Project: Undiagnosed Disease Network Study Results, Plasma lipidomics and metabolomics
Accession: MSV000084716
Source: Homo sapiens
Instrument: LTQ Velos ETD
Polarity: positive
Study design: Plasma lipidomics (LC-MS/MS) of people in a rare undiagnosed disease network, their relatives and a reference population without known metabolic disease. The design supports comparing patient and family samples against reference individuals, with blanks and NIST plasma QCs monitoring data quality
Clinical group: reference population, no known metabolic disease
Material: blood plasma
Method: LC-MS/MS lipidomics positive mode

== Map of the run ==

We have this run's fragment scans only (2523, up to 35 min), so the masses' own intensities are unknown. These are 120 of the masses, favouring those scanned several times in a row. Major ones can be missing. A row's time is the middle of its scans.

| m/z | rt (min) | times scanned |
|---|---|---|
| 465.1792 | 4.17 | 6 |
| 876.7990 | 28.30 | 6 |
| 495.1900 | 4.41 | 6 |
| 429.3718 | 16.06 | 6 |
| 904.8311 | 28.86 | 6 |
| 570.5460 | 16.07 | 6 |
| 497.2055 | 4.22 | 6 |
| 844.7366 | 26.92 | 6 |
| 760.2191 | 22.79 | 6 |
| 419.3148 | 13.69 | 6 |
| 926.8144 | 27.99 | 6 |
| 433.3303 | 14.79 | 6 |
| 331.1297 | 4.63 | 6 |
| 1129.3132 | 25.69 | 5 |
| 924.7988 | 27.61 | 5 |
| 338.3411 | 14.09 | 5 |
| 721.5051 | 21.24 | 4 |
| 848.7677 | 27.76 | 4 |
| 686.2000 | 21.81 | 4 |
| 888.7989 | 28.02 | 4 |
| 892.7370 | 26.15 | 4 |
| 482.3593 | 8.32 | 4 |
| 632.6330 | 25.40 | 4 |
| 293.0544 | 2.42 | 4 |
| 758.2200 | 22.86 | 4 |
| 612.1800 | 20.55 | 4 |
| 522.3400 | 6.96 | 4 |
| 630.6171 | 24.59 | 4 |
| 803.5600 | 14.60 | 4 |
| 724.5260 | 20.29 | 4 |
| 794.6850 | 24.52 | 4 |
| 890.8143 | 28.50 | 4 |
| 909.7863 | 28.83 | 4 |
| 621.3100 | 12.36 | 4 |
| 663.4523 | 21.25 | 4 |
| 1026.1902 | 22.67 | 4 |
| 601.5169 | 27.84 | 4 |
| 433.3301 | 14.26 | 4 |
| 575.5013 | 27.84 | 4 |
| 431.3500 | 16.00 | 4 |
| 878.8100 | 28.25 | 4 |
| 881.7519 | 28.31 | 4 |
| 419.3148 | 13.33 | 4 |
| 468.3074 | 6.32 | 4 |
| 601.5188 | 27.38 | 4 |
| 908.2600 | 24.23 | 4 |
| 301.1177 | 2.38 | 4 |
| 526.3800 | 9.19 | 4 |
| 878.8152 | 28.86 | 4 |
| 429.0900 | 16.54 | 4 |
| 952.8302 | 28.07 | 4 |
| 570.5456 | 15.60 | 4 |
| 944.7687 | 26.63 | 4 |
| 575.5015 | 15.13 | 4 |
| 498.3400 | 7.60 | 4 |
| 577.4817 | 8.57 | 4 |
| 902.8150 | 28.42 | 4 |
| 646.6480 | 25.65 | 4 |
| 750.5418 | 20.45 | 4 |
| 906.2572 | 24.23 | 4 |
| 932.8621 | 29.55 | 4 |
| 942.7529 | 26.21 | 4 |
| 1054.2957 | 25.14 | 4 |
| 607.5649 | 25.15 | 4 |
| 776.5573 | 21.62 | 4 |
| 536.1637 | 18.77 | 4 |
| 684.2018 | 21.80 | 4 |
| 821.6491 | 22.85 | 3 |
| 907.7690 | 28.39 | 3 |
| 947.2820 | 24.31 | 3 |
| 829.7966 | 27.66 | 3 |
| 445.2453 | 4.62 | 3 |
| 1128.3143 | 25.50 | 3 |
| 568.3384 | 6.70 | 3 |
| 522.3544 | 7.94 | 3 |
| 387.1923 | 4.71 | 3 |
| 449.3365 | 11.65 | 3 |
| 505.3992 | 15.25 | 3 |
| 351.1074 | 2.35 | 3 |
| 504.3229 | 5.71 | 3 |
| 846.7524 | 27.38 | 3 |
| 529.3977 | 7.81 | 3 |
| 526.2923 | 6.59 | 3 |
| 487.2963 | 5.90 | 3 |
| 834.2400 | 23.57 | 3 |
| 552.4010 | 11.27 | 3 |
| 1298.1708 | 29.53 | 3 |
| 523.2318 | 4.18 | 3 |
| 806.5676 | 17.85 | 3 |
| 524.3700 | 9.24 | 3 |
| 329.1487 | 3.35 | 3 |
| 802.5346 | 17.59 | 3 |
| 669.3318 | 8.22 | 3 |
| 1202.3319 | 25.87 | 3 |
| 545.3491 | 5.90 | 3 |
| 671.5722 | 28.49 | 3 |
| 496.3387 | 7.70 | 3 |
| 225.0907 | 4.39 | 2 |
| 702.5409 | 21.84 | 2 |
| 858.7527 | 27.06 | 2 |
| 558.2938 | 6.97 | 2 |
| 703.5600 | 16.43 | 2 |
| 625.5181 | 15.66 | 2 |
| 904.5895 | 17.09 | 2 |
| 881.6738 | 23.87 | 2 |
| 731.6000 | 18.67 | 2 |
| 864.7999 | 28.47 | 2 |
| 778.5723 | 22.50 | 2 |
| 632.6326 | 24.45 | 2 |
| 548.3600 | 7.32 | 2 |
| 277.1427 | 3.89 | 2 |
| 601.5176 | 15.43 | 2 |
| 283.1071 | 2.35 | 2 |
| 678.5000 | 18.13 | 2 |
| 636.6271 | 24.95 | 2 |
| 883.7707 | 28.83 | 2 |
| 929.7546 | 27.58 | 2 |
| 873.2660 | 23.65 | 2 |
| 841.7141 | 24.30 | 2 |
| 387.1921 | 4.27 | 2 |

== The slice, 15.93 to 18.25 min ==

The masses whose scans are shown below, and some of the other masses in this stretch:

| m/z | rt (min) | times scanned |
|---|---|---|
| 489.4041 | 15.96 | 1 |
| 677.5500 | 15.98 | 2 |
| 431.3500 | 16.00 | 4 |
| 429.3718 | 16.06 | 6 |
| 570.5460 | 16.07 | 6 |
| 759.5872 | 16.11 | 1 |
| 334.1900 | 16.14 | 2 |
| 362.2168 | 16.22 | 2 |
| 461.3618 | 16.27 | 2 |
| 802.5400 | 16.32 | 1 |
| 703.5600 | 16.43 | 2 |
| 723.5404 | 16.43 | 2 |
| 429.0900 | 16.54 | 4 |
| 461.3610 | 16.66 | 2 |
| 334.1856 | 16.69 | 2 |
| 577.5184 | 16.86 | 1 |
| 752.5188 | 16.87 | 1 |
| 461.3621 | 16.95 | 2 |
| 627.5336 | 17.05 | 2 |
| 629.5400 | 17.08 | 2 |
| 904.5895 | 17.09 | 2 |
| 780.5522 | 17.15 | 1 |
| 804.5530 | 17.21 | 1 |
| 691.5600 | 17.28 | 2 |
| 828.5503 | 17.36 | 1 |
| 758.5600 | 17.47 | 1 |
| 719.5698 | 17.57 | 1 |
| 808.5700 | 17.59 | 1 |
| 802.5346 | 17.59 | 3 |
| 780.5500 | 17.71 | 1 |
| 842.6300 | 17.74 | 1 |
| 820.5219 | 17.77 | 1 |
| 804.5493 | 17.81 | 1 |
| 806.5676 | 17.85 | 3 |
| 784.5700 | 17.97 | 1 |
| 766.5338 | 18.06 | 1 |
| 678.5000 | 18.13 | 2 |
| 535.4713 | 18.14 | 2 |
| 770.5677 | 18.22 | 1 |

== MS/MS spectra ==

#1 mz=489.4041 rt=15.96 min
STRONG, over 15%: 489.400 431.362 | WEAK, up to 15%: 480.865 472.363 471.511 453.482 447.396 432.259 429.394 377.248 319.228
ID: Tentative formulas, best first: C30H53N2O3+ 0.28. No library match.

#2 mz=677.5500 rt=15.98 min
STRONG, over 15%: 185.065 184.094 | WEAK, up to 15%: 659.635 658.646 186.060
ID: Best ion formula, uncertain: C37H76N2O6P+. What was isolated is the M+2 isotope of that ion.

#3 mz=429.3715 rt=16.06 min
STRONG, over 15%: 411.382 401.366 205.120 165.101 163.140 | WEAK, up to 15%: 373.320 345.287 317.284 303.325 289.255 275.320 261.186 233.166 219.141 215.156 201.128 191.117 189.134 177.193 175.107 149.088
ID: Ion formula C29H49O2+; adduct and structure open. A better scan would help confirm this. Some main peaks are unassigned, so the spectrum may be mixed.

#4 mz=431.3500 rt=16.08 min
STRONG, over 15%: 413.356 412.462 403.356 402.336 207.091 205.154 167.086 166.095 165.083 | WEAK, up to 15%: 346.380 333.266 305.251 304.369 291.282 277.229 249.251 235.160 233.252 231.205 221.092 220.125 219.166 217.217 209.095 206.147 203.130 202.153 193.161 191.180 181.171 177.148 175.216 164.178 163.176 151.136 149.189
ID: Losses from the precursor: CO to 403.356. By mass alone: 167.086 C13H11+. No confident formula. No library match.

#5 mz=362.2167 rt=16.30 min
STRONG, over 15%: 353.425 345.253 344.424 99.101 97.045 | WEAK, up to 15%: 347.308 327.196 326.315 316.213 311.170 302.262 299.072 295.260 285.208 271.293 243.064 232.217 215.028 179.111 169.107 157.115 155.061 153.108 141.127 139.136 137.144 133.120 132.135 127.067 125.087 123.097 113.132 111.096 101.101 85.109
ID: Ion formula C17H32NO7+; adduct and structure open. A better scan would help confirm this.

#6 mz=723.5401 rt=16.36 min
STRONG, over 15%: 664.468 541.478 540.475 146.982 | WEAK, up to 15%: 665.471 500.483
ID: A weak lead: SM 34:2;O2, C39H77N2O6P, [M+Na]+.
Peaks: 664.468 C36H68NNaO6P+; 146.982 C2H5NaO4P+

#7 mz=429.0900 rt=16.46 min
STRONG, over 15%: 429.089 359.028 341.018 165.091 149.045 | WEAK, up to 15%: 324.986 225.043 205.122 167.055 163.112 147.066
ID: Reads as siloxane background ion.

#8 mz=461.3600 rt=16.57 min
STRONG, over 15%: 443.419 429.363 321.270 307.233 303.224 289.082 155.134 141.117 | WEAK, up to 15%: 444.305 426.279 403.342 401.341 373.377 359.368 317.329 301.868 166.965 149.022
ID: Best ion formula, uncertain: C29H49O4+. A better scan would help confirm this. Some main peaks are unassigned, so the spectrum may be mixed.

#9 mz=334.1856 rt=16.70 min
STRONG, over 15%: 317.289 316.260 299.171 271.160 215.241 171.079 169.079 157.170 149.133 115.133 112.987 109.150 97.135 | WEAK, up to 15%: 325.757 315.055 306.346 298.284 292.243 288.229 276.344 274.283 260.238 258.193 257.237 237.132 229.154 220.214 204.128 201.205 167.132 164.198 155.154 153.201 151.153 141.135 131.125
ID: By mass alone: 157.170 C9H21N2+, 155.154 C9H19N2+. No confident formula. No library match.

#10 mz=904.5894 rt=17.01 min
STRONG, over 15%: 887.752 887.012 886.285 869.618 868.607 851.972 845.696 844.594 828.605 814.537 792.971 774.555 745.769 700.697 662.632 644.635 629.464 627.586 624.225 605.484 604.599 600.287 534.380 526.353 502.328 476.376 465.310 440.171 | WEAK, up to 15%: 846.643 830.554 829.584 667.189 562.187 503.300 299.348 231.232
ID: Best ion formula, uncertain: C47H87NO13P+.

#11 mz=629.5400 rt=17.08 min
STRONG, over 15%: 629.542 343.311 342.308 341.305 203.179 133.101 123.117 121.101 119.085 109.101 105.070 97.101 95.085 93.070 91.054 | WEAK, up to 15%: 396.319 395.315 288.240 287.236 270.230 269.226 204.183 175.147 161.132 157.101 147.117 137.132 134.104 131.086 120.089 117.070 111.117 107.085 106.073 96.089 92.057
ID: Best ion formula, uncertain: C41H71O4+. What was isolated is the M+2 isotope of that ion.

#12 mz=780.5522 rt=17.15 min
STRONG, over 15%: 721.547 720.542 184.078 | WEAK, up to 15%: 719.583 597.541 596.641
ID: Best ion formula, uncertain: C44H79NO8P+. Some main peaks are unassigned, so the spectrum may be mixed.

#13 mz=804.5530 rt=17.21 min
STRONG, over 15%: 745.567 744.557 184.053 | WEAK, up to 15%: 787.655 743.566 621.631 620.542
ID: Best ion formula, uncertain: C44H80NNaO8P+. A better scan would help confirm this.

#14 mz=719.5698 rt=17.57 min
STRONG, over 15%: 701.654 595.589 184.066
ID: Best ion formula, uncertain: C39H80N2O7P+. A better scan would help confirm this.

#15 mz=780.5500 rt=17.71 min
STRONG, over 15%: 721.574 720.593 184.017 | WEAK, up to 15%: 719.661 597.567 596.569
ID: Best ion formula, uncertain: C44H79NO8P+. A better scan would help confirm this. Some main peaks are unassigned, so the spectrum may be mixed.

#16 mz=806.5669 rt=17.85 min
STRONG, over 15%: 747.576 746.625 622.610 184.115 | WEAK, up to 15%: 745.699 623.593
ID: Best ion formula, uncertain: C46H81NO8P+. Some main peaks are unassigned, so the spectrum may be mixed.

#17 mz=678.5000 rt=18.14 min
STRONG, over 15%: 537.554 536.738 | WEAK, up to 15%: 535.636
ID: Reads as inorganic or metal-containing ion.

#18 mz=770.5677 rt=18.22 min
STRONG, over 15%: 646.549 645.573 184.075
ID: Best ion formula, uncertain: C43H81NO8P+.
Peaks: 184.075 C12H10NO+

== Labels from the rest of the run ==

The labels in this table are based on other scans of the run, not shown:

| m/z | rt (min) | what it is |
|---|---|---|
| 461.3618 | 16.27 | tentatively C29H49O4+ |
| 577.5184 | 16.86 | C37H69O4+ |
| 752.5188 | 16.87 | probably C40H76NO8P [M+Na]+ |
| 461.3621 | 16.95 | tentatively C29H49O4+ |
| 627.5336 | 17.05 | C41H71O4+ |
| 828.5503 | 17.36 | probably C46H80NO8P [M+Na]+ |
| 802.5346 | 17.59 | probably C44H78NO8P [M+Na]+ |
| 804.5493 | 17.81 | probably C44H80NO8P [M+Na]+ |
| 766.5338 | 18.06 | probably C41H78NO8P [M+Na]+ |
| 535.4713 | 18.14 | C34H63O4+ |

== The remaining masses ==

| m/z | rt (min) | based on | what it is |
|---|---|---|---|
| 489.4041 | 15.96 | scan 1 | unlabelled |
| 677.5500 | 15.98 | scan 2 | perhaps an isotope peak of C37H76N2O6P+ |
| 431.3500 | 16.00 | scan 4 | unlabelled |
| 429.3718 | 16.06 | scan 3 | probably C29H49O2+ (the spectrum may be mixed) |
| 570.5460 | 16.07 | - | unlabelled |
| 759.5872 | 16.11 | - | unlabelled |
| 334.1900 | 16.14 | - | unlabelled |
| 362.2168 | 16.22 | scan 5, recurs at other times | probably C17H32NO7+ (perhaps background, or a peak's tail) |
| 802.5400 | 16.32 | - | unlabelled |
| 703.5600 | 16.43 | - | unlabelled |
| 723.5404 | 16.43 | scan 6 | tentatively SM 34:2;O2, C39H77N2O6P [M+Na]+ |
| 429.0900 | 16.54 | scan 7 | probably a siloxane background ion |
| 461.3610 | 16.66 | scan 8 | tentatively C29H49O4+ (the spectrum may be mixed) |
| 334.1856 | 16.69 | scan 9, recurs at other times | unlabelled (perhaps background, or a peak's tail) |
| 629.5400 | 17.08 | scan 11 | perhaps an isotope peak of C41H71O4+ |
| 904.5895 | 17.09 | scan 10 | tentatively C47H87NO13P+ |
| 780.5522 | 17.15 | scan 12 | tentatively C44H79NO8P+ (the spectrum may be mixed) |
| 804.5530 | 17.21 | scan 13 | tentatively C44H80NNaO8P+ |
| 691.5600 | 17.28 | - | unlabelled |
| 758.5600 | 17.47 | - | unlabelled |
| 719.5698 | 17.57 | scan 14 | tentatively C39H80N2O7P+ |
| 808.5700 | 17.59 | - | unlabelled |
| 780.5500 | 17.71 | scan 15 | tentatively C44H79NO8P+ (the spectrum may be mixed) |
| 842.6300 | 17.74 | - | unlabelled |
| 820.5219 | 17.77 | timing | probably [M+K]+ of the molecule that gives 804.5493 (C44H80NO8P) |
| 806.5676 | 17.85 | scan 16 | tentatively C46H81NO8P+ (the spectrum may be mixed) |
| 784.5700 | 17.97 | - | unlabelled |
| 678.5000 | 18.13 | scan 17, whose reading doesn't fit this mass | unlabelled |
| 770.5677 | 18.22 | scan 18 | tentatively C43H81NO8P+ |

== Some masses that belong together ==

- At 17.81 min, 2 masses probably come from one molecule, C44H80NO8P: 804.5493 [M+Na]+ and 820.5219 [M+K]+.